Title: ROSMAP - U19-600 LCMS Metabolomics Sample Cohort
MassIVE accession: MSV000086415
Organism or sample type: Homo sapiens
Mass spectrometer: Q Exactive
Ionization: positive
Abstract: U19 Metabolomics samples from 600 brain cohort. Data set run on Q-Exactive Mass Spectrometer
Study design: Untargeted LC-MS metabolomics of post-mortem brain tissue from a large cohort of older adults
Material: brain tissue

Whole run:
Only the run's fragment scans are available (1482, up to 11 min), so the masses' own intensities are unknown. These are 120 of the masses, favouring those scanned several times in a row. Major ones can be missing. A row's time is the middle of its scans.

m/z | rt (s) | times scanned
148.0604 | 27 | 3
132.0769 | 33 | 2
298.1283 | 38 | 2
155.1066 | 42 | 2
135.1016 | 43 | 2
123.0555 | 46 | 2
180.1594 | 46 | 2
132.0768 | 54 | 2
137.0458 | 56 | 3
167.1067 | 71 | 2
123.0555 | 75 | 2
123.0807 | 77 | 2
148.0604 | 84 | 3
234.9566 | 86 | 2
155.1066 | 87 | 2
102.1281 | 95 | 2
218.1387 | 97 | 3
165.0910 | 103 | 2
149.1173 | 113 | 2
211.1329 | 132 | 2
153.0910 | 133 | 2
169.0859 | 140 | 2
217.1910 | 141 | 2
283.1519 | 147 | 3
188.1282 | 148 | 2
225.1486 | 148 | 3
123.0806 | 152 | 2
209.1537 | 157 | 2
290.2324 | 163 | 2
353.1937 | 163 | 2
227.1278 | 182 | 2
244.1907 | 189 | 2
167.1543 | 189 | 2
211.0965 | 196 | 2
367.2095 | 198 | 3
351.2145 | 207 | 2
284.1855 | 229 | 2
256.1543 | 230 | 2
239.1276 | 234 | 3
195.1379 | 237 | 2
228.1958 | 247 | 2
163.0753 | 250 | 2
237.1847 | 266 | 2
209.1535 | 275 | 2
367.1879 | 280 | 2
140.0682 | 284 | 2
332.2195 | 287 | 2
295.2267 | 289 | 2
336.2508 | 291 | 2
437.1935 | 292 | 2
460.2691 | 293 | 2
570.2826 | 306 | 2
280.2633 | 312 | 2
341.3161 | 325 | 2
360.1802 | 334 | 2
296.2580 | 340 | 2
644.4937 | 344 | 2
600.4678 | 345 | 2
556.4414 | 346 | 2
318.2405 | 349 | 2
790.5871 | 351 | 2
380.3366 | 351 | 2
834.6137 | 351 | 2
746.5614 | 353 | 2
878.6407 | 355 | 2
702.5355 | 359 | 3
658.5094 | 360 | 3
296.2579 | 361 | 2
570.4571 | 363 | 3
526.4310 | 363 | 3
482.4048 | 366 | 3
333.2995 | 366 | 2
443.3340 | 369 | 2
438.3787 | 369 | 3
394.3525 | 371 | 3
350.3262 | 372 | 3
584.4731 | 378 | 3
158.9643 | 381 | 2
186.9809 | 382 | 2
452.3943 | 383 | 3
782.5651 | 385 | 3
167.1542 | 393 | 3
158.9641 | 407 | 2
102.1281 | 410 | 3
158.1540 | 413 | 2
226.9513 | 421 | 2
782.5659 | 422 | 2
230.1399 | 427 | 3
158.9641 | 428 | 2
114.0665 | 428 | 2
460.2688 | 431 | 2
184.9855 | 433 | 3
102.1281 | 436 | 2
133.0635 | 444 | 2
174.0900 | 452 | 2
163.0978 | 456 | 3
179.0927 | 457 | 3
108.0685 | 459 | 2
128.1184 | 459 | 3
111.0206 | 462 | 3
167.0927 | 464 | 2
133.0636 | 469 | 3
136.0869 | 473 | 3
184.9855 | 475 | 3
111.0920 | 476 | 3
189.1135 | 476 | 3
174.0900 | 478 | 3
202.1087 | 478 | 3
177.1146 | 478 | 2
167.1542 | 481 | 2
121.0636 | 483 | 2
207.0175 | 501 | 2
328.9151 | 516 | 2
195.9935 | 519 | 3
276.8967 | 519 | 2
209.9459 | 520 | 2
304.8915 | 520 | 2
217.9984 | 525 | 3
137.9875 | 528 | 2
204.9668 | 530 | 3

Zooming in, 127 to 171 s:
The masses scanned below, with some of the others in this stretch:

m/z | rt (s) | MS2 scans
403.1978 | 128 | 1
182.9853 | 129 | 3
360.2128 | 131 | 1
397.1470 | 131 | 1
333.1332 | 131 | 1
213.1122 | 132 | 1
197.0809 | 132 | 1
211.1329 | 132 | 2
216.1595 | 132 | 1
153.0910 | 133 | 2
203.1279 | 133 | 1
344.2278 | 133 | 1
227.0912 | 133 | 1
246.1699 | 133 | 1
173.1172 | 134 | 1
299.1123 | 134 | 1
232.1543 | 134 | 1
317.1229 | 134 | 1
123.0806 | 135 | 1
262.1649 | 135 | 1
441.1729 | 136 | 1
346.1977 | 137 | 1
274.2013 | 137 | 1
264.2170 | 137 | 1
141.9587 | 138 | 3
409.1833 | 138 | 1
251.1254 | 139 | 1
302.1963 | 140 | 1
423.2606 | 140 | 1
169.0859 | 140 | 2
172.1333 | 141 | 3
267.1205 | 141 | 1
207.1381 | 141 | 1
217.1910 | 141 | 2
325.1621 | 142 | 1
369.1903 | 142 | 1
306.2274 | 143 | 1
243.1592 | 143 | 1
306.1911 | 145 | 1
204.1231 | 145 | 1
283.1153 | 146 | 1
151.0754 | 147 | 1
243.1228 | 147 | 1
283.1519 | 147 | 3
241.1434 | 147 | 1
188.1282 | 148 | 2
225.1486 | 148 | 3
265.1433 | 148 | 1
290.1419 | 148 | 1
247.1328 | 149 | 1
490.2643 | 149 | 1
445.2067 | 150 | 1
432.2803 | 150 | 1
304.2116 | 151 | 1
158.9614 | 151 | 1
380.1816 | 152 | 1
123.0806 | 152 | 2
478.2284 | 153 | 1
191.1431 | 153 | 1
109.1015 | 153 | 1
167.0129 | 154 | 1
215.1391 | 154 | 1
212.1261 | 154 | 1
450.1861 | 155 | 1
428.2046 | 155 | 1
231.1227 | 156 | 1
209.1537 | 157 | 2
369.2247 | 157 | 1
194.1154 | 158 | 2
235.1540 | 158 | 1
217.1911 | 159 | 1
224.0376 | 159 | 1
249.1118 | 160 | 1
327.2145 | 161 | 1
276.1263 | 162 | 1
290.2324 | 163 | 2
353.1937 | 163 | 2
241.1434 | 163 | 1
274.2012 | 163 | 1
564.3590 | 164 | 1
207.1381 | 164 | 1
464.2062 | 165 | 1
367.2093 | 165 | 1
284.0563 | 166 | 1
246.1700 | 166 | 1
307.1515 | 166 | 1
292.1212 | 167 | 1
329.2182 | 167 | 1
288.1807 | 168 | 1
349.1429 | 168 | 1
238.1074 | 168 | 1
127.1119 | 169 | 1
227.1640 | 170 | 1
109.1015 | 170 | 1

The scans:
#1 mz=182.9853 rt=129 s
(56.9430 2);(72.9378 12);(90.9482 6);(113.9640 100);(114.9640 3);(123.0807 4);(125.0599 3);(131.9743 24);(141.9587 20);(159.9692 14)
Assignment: Likely inorganic or metal-containing ion.

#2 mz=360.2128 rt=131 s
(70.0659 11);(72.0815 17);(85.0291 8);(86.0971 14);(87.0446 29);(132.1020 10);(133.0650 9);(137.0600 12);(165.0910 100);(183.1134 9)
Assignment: Likely formula C16H29N3O6 ([M+H]+, ion C16H30N3O6+). This scan alone may not settle the call.
Possible structures for C16H29N3O6 [M+H]+ (probability):
- Glu-Val-Leu, CC(C)CC(NC(=O)C(NC(=O)C(N)CCC(=O)O)C(C)C)C(=O)O (0.07)
- Glu-Val-Ile, CCC(C)C(NC(=O)C(NC(=O)C(N)CCC(=O)O)C(C)C)C(=O)O (0.03)
- not listed (0.90)
Annotated peaks:
- m/z 70.0659 C4H8N+
- m/z 72.0815 C4H10N+
- m/z 85.0291 C4H5O2+
- m/z 86.0971 C5H12N+
- m/z 87.0446 C4H7O2+
- m/z 132.1020 C6H14NO2+
- m/z 133.0650 C9H9O+
- m/z 137.0600 C8H9O2+
- m/z 165.0910 C10H13O2+
- m/z 183.1134 C9H15N2O2+

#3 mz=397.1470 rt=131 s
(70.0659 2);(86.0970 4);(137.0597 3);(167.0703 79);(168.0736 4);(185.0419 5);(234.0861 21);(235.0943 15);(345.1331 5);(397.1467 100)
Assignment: Tentatively Dihydrosyringin, COc1cc(CCCO)cc(OC)c1OC1OC(CO)C(O)C(O)C1O or a related isomer (C17H26O9, [M+Na]+).
Possible structures for C17H26O9 [M+Na]+ (probability):
- Dihydrosyringin, COc1cc(CCCO)cc(OC)c1OC1OC(CO)C(O)C(O)C1O (0.41)
- not listed (0.59)
Annotated peaks:
- m/z 167.0703 C9H11O3+
- m/z 185.0419 C6H10NaO5+
- m/z 234.0861 C11H15NaO4+•
- m/z 235.0943 C11H16NaO4+
- m/z 397.1467 C17H26NaO9+ precursor

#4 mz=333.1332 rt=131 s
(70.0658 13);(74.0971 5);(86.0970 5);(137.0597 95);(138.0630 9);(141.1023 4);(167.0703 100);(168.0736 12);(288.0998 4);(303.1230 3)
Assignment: Possibly a dimer of the ion at 167.0703. Fragments with one fitting formula: 74.0971 C4H12N+, 70.0658 C4H8N+.

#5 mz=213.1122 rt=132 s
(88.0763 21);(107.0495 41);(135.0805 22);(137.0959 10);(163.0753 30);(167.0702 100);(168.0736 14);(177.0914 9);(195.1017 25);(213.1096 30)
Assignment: [M+H]+ of C11H16O4; best candidate, uncertain: 4-(3-hydroxypropyl)-2,6-dimethoxyphenol, COc1cc(CCCO)cc(OC)c1O. Likely class: Phenols.
Possible structures for C11H16O4 [M+H]+ (probability):
- 4-(3-hydroxypropyl)-2,6-dimethoxyphenol, COc1cc(CCCO)cc(OC)c1O (0.64)
- not listed (0.36)
Annotated peaks:
- m/z 107.0495 C7H7O+
- m/z 135.0805 C9H11O+ loss of C2H6O3
- m/z 137.0959 C9H13O+ loss of C2H4O3
- m/z 163.0753 C10H11O2+
- m/z 167.0702 C9H11O3+ loss of C2H6O
- m/z 177.0914 C11H13O2+ loss of 2 H2O
- m/z 195.1017 C11H15O3+ loss of H2O

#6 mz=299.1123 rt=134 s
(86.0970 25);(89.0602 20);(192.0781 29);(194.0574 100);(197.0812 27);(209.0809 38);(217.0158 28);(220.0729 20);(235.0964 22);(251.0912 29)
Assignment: Precursor loses CH2O2 + H2O to 235.0964. Fragments with one fitting formula: 89.0602 C4H9O2+, 86.0970 C5H12N+. Commonly read as 89.0602 (polyethylene glycol unit), 86.0970 (leucine or isoleucine immonium), though other structures fit.

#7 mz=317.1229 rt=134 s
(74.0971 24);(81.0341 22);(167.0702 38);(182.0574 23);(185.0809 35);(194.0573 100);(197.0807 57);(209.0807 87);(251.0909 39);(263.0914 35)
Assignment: Precursor loses 3 H2O to 263.0914, C5H8O4 to 185.0809. Fragments with one fitting formula: 81.0341 C5H5O+, 74.0971 C4H12N+.

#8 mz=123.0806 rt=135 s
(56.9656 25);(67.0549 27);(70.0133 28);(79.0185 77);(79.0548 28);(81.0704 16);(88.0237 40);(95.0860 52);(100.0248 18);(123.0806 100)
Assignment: Likely formula C8H10O ([M+H]+, ion C8H11O+).
Annotated peaks:
- m/z 67.0549 C5H7+ loss of C3H4O
- m/z 79.0185 C5H3O+ loss of C3H8
- m/z 79.0548 C6H7+ loss of C2H4O
- m/z 81.0704 C6H9+ loss of C2H2O
- m/z 95.0860 C7H11+ loss of CO
- m/z 123.0806 C8H11O+ precursor

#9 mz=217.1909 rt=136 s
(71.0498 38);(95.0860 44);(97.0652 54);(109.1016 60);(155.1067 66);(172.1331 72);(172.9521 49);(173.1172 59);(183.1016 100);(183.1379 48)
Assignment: Best ion formula, uncertain: C11H25N2O2+. Another ion of the same compound would help confirm this. Much of the strong signal is not assigned to this ion.

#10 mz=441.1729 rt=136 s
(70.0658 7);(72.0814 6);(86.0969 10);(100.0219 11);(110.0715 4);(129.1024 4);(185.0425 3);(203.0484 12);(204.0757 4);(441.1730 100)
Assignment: Fragments with one fitting formula: 129.1024 C6H13N2O+, 110.0715 C5H8N3+, 86.0969 C5H12N+, 72.0814 C4H10N+. Commonly read as 110.0715 (histidine immonium), 86.0969 (leucine or isoleucine immonium), though other structures fit.

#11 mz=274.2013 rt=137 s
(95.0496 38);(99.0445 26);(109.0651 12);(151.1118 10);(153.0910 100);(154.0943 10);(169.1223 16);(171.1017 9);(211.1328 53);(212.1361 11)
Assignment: Best ion formula, uncertain: C14H28NO4+.
Annotated peaks:
- m/z 95.0496 C6H7O+
- m/z 99.0445 C5H7O2+
- m/z 109.0651 C7H9O+
- m/z 169.1223 C10H17O2+
- m/z 171.1017 C9H15O3+
- m/z 211.1328 C12H19O3+

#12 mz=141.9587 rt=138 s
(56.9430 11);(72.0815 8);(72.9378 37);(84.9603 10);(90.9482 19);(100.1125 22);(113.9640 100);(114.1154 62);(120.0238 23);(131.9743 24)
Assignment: Likely inorganic or metal-containing ion.

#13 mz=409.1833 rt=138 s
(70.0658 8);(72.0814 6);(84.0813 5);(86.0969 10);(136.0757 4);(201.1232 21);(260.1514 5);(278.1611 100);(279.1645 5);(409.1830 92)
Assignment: Fragments with one fitting formula: 86.0969 C5H12N+, 72.0814 C4H10N+, 70.0658 C4H8N+.

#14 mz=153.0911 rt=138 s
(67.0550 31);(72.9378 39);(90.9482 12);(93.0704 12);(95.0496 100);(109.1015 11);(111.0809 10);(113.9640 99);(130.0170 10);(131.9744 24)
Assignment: Likely formula C9H12O2 ([M+H]+, ion C9H13O2+). Much of the strong signal is not assigned to this ion.

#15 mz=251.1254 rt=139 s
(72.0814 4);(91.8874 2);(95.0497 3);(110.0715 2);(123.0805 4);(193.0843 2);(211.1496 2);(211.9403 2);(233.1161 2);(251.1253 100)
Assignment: Best ion formula, uncertain: C12H20NaO4+. This scan alone may not settle the call.

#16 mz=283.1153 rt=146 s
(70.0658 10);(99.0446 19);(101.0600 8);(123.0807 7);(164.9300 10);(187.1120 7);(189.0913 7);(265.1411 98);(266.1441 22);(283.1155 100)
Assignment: Fragments with one fitting formula: 123.0807 C8H11O+, 101.0600 C5H9O2+, 99.0446 C5H7O2+, 70.0658 C4H8N+.

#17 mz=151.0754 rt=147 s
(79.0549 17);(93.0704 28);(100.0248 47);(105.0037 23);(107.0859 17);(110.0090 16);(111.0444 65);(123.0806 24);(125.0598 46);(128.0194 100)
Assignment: Best ion formula, uncertain: C9H11O2+. Much of the strong signal is not assigned to this ion.

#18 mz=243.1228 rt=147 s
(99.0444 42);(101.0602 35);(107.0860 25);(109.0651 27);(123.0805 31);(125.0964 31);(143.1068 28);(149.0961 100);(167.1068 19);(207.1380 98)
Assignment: Likely formula C12H18O5 ([M+H]+, ion C12H19O5+).
Annotated peaks:
- m/z 99.0444 C5H7O2+
- m/z 101.0602 C5H9O2+
- m/z 107.0860 C8H11+
- m/z 109.0651 C7H9O+
- m/z 123.0805 C8H11O+
- m/z 125.0964 C8H13O+
- m/z 143.1068 C8H15O2+
- m/z 149.0961 C10H13O+ loss of C2H6O4
- m/z 167.1068 C10H15O2+ loss of C2H4O3

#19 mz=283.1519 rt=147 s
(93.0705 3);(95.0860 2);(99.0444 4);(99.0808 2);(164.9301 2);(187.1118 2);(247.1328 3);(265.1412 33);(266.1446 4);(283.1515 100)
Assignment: Best ion formula, uncertain: C13H24NaO5+.
Annotated peaks:
- m/z 93.0705 C7H9+
- m/z 95.0860 C7H11+
- m/z 99.0444 C5H7O2+
- m/z 99.0808 C6H11O+
- m/z 187.1118 C13H15O+
- m/z 265.1412 C13H22NaO4+ loss of H2O
- m/z 283.1515 C13H24NaO5+ precursor

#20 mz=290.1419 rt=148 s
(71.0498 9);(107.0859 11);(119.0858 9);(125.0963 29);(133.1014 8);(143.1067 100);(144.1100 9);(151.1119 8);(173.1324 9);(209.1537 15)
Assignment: Tentative formulas, best first: C13H24NO4S+, score 0.84. The first would be C13H23NO4S as [M+H]+. Under C13H24NO4S+: fragment formulas: 209.1537 C13H21O2+, 151.1119 C10H15O+, 143.1067 C8H15O2+, 133.1014 C10H13+, 125.0963 C8H13O+, 119.0858 C9H11+, 107.0859 C8H11+, 71.0498 C4H7O+.

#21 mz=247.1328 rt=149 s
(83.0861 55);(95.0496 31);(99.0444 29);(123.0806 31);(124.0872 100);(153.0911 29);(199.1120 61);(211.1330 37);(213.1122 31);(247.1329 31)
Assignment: Fragments with one fitting formula: 124.0872 C6H10N3+, 123.0806 C8H11O+, 99.0444 C5H7O2+, 95.0496 C6H7O+, 83.0861 C6H11+.

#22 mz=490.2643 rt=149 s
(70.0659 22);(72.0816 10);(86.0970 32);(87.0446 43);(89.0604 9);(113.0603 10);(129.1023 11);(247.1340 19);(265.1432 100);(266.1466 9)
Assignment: Best ion formula, uncertain: C23H40NO10+.
Annotated peaks:
- m/z 87.0446 C4H7O2+
- m/z 89.0604 C4H9O2+
- m/z 113.0603 C6H9O2+
- m/z 247.1340 C15H19O3+
- m/z 265.1432 C15H21O4+

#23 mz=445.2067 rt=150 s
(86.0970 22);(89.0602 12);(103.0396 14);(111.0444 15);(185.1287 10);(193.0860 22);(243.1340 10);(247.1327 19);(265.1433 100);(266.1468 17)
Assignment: Precursor loses C6H12O6 to 265.1433. Fragments with one fitting formula: 111.0444 C6H7O2+, 103.0396 C4H7O3+, 89.0602 C4H9O2+, 86.0970 C5H12N+. Commonly read as 86.0970 (leucine or isoleucine immonium), though other structures fit.

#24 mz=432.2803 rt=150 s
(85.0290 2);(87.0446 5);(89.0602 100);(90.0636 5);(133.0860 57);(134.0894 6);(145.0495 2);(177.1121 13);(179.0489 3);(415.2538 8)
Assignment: [M+NH4]+ of C18H38O10, probably Nonaethylene glycol, OCCOCCOCCOCCOCCOCCOCCOCCOCCO. Likely class: Organooxygen compounds.
Possible structures for C18H38O10 [M+NH4]+ (probability):
- Nonaethylene glycol, OCCOCCOCCOCCOCCOCCOCCOCCOCCO (0.87)
- not listed (0.13)
Annotated peaks:
- m/z 87.0446 C4H7O2+
- m/z 89.0602 C4H9O2+ (piece *CCOCCO)
- m/z 133.0860 C6H13O3+ (piece *CCOCCOCCO)
- m/z 177.1121 C8H17O4+ (piece *CCOCCOCCOCCO)
- m/z 415.2538 C18H39O10+ loss of NH3

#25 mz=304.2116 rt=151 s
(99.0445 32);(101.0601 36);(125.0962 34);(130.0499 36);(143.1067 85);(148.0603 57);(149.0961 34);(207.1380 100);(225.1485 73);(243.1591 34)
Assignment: Best ion formula, uncertain: C15H30NO5+.
Annotated peaks:
- m/z 99.0445 C5H7O2+
- m/z 101.0601 C5H9O2+
- m/z 125.0962 C8H13O+
- m/z 130.0499 C5H8NO3+
- m/z 143.1067 C8H15O2+
- m/z 148.0603 C5H10NO4+
- m/z 149.0961 C10H13O+
- m/z 207.1380 C13H19O2+
- m/z 225.1485 C13H21O3+
- m/z 243.1591 C13H23O4+ loss of C2H7NO

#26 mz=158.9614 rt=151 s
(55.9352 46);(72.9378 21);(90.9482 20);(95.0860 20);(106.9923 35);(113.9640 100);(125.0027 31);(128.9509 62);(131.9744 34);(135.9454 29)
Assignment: Likely salt cluster ion.

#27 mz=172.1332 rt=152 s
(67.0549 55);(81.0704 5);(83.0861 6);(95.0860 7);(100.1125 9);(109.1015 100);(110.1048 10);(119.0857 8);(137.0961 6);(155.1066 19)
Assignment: Likely formula C9H14O2 ([M+NH4]+, ion C9H18NO2+).
Annotated peaks:
- m/z 67.0549 C5H7+
- m/z 81.0704 C6H9+ loss of C3H9NO2
- m/z 83.0861 C6H11+ loss of C3H7NO2
- m/z 95.0860 C7H11+ loss of C2H7NO2
- m/z 109.1015 C8H13+ loss of CH5NO2
- m/z 119.0857 C9H11+ loss of 2 H2O + NH3
- m/z 137.0961 C9H13O+ loss of H2O + NH3
- m/z 155.1066 C9H15O2+ loss of NH3

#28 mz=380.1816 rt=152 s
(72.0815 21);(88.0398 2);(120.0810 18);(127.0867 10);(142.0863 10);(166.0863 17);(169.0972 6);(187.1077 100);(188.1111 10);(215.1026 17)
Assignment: Tentatively Asp-Val-Phe, CC(C)C(NC(=O)C(N)CC(=O)O)C(=O)NC(Cc1ccccc1)C(=O)O or a related isomer (C18H25N3O6, [M+H]+). Likely class: Polypeptides.
Annotated peaks:
- m/z 72.0815 C4H10N+
- m/z 120.0810 C8H10N+
- m/z 127.0867 C6H11N2O+
- m/z 142.0863 C7H12NO2+
- m/z 166.0863 C9H12NO2+
- m/z 169.0972 C8H13N2O2+
- m/z 187.1077 C8H15N2O3+
- m/z 215.1026 C9H15N2O4+

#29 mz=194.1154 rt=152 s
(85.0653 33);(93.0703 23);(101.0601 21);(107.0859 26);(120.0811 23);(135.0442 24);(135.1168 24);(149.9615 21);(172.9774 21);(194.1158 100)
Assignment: Fragments with one fitting formula: 120.0811 C8H10N+, 101.0601 C5H9O2+, 85.0653 C5H9O+. Commonly read as 120.0811 (phenylalanine immonium), though other structures fit.

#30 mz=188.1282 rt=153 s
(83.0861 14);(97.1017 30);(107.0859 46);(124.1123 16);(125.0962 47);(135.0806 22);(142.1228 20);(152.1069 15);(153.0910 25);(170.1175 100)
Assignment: [M+H]+ of C9H17NO3; best candidate, uncertain: 9-amino-9-oxononanoic acid, NC(=O)CCCCCCCC(=O)O. Likely class: Fatty Acyls.
Possible structures for C9H17NO3 [M+H]+ (probability):
- 9-amino-9-oxononanoic acid, NC(=O)CCCCCCCC(=O)O (0.51)
- 8-amino-7-oxononanoic acid, CC(N)C(=O)CCCCCC(=O)O (0.07)
- 8-amino-2-methyl-8-oxooctanoic acid, CC(CCCCCC(N)=O)C(=O)O (0.05)
- not listed (0.37)
Annotated peaks:
- m/z 83.0861 C6H11+
- m/z 97.1017 C7H13+ loss of C2H5NO3
- m/z 107.0859 C8H11+
- m/z 124.1123 C8H14N+ loss of CH2O2 + H2O
- m/z 125.0962 C8H13O+ loss of CH5NO2
- m/z 135.0806 C9H11O+ loss of 2 H2O + NH3
- m/z 142.1228 C8H16NO+ loss of CH2O2
- m/z 152.1069 C9H14NO+ loss of 2 H2O
- m/z 153.0910 C9H13O2+ loss of H2O + NH3
- m/z 170.1175 C9H16NO2+ loss of H2O

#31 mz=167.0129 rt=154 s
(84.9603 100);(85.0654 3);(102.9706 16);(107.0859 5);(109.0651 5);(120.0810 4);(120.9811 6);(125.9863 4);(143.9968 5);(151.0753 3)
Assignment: Probably not a sample metabolite as such: calcium adduct ion, CaC5H7N2O2+.

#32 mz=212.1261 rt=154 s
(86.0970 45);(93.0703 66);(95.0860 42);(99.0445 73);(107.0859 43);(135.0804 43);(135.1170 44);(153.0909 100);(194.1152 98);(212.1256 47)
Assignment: Precursor loses H2O to 194.1152. Fragments with one fitting formula: 135.0804 C9H11O+, 86.0970 C5H12N+. Commonly read as 86.0970 (leucine or isoleucine immonium), though other structures fit.

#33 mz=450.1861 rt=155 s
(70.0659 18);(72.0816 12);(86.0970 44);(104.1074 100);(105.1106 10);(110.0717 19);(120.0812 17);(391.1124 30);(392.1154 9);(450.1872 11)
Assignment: Tentatively the lipid LPC 9:1;O2 (C17H34NO9P, [M+Na]+).
Annotated peaks:
- m/z 70.0659 C4H8N+
- m/z 72.0816 C4H10N+
- m/z 86.0970 C5H12N+
- m/z 104.1074 C5H14NO+
- m/z 120.0812 C8H10N+
- m/z 450.1872 C17H34NNaO9P+ precursor

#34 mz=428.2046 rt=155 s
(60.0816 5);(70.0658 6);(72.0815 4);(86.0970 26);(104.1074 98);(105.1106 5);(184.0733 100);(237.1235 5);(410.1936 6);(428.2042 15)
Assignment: Comes out with scan 33, and together they fit one molecule, C17H34NO9P, as [M+Na]+ there and [M+H]+ here. Probably LPC 9:1;O2, C17H34NO9P, as [M+H]+.
Annotated peaks:
- m/z 60.0816 C3H10N+
- m/z 70.0658 C4H8N+
- m/z 72.0815 C4H10N+
- m/z 86.0970 C5H12N+
- m/z 104.1074 C5H14NO+
- m/z 184.0733 C5H15NO4P+
- m/z 410.1936 C17H33NO8P+ loss of H2O
- m/z 428.2042 C17H35NO9P+ precursor

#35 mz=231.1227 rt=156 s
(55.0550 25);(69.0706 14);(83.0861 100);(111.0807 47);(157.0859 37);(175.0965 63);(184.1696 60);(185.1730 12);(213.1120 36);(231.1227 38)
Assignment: Likely formula C11H18O5 ([M+H]+, ion C11H19O5+).
Possible structures for C11H18O5 [M+H]+ (probability):
- 8-(oxiran-2-ylmethoxy)-8-oxooctanoic acid, O=C(O)CCCCCCC(=O)OCC1CO1 (0.23)
- not listed (0.77)
Annotated peaks:
- m/z 55.0550 C4H7+
- m/z 69.0706 C5H9+
- m/z 83.0861 C6H11+
- m/z 111.0807 C7H11O+
- m/z 157.0859 C8H13O3+ loss of C3H6O2
- m/z 175.0965 C8H15O4+ loss of C3H4O
- m/z 213.1120 C11H17O4+ loss of H2O
- m/z 231.1227 C11H19O5+ precursor

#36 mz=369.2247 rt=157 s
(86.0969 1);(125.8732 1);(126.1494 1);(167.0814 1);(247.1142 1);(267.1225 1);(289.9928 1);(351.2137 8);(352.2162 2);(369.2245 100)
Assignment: Fragments with one fitting formula: 86.0969 C5H12N+. Commonly read as 86.0969 (leucine or isoleucine immonium), though other structures fit.

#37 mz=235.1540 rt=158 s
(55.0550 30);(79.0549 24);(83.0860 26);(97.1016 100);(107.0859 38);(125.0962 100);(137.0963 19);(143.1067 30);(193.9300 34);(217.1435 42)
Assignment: Tentatively the lipid MG 8:0;O (C11H22O5, [M+H]+).
Annotated peaks:
- m/z 55.0550 C4H7+
- m/z 79.0549 C6H7+
- m/z 83.0860 C6H11+
- m/z 97.1016 C7H13+
- m/z 107.0859 C8H11+
- m/z 125.0962 C8H13O+
- m/z 137.0963 C9H13O+
- m/z 143.1067 C8H15O2+ loss of C3H8O3
- m/z 217.1435 C11H21O4+ loss of H2O

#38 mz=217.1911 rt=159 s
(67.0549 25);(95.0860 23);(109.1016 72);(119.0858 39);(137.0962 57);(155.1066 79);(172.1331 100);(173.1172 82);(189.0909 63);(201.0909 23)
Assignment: Best ion formula, uncertain: C11H25N2O2+. Another ion of the same compound would help confirm this. Much of the strong signal is not assigned to this ion.

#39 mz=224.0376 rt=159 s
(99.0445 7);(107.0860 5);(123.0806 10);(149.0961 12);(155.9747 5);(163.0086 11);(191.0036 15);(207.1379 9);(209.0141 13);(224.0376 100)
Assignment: Likely formula C10H9NO3S ([M+H]+, ion C10H10NO3S+).

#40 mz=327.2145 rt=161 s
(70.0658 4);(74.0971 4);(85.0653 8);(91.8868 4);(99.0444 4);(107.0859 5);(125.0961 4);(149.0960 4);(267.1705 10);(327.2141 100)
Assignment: Fragments with one fitting formula: 125.0961 C8H13O+, 107.0859 C8H11+, 99.0444 C5H7O2+, 85.0653 C5H9O+, 74.0971 C4H12N+, 70.0658 C4H8N+. Commonly read as 70.0658 (proline immonium), though other structures fit.

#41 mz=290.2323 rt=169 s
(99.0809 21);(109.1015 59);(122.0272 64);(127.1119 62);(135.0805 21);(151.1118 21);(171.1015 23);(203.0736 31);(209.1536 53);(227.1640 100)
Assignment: Likely formula C15H28O4 ([M+NH4]+, ion C15H32NO4+).
Annotated peaks:
- m/z 99.0809 C6H11O+
- m/z 109.1015 C8H13+
- m/z 127.1119 C8H15O+
- m/z 135.0805 C9H11O+
- m/z 151.1118 C10H15O+
- m/z 209.1536 C13H21O2+
- m/z 227.1640 C13H23O3+

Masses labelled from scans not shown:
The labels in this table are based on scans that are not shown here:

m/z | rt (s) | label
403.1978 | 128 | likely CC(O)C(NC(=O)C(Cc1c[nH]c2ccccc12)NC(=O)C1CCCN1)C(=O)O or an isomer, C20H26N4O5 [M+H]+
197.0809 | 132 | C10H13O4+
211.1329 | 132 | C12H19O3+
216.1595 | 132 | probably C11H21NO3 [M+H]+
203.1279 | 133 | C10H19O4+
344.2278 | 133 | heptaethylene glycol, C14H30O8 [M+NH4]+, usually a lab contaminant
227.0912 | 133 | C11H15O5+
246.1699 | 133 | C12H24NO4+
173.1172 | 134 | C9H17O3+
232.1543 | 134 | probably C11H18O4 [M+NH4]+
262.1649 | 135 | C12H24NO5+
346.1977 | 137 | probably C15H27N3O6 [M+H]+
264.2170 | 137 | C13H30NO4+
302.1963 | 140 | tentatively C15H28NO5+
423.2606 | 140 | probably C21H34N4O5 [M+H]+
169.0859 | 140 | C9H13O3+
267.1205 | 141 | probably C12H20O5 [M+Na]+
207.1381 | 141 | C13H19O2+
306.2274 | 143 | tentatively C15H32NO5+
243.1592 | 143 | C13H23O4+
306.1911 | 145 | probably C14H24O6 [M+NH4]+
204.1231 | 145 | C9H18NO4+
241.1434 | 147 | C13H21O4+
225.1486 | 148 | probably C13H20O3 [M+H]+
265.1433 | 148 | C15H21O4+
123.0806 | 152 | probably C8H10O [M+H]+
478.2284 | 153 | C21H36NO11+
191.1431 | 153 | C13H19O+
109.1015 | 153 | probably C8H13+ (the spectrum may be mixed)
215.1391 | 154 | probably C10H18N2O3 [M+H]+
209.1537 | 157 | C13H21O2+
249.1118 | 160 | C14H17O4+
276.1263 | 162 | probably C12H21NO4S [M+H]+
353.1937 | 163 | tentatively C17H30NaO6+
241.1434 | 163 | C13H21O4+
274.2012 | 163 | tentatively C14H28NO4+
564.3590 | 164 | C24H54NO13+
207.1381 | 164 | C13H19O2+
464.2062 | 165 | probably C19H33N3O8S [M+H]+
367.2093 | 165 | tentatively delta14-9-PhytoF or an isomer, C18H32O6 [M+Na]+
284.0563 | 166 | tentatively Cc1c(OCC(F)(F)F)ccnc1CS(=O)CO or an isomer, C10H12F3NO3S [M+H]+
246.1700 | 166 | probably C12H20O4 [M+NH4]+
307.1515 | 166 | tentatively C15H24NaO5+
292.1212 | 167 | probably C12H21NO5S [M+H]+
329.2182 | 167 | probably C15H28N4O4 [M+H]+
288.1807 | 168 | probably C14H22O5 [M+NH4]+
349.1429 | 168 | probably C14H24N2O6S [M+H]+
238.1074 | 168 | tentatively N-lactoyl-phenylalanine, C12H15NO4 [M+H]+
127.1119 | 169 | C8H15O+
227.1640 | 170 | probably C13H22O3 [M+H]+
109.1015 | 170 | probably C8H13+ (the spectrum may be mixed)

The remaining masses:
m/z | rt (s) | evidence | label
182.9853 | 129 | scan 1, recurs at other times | probably an inorganic or metal-containing ion (perhaps background, or a peak's tail)
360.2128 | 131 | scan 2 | probably C16H29N3O6 [M+H]+
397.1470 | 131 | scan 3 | tentatively Dihydrosyringin or an isomer, C17H26O9 [M+Na]+
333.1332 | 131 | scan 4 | unknown
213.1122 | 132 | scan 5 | tentatively 4-(3-hydroxypropyl)-2,6-dimethoxyphenol, C11H16O4 [M+H]+
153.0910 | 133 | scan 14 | probably C9H12O2 [M+H]+ (the spectrum may be mixed)
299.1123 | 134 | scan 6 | unknown
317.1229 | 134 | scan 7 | unknown
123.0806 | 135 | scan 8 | probably C8H10O [M+H]+
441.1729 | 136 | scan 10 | unknown
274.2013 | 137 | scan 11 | tentatively C14H28NO4+
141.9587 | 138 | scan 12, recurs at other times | probably an inorganic or metal-containing ion (perhaps background, or a peak's tail)
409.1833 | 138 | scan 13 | unknown
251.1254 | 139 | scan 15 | tentatively C12H20NaO4+
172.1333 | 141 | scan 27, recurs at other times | probably C9H14O2 [M+NH4]+ (perhaps background, or a peak's tail)
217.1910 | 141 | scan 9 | tentatively C11H25N2O2+ (the spectrum may be mixed)
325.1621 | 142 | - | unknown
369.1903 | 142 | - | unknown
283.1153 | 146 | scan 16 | unknown
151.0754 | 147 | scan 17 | tentatively C9H11O2+ (the spectrum may be mixed)
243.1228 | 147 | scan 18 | probably C12H18O5 [M+H]+
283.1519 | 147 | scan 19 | tentatively C13H24NaO5+
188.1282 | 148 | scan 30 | tentatively 9-amino-9-oxononanoic acid, C9H17NO3 [M+H]+
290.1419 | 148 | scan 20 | unknown
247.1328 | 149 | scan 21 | unknown
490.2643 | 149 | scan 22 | tentatively C23H40NO10+
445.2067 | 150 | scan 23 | unknown
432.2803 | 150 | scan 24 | likely Nonaethylene glycol, C18H38O10 [M+NH4]+, usually a lab contaminant
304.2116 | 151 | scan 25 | tentatively C15H30NO5+
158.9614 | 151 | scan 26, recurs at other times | probably a salt cluster ion (perhaps background, or a peak's tail)
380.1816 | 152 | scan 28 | tentatively Asp-Val-Phe or an isomer, C18H25N3O6 [M+H]+
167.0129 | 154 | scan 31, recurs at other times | probably a calcium adduct ion (perhaps background, or a peak's tail)
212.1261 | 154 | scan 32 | unknown
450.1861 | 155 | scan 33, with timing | probably [M+Na]+ of the molecule that gives 428.2046 (likely LPC 9:1;O2)
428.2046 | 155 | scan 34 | likely LPC 9:1;O2, C17H34NO9P [M+H]+
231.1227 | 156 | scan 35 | probably C11H18O5 [M+H]+
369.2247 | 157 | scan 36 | unknown
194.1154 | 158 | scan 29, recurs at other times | unknown (perhaps background, or a peak's tail)
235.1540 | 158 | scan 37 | tentatively MG 8:0;O, C11H22O5 [M+H]+
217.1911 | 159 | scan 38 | tentatively C11H25N2O2+ (the spectrum may be mixed)
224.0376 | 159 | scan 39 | probably C10H9NO3S [M+H]+
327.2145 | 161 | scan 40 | unknown
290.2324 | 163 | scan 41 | probably C15H28O4 [M+NH4]+

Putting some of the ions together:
- At 155 s, 2 masses probably come from one molecule, likely LPC 9:1;O2 (C17H34NO9P): 428.2046 [M+H]+ and 450.1861 [M+Na]+.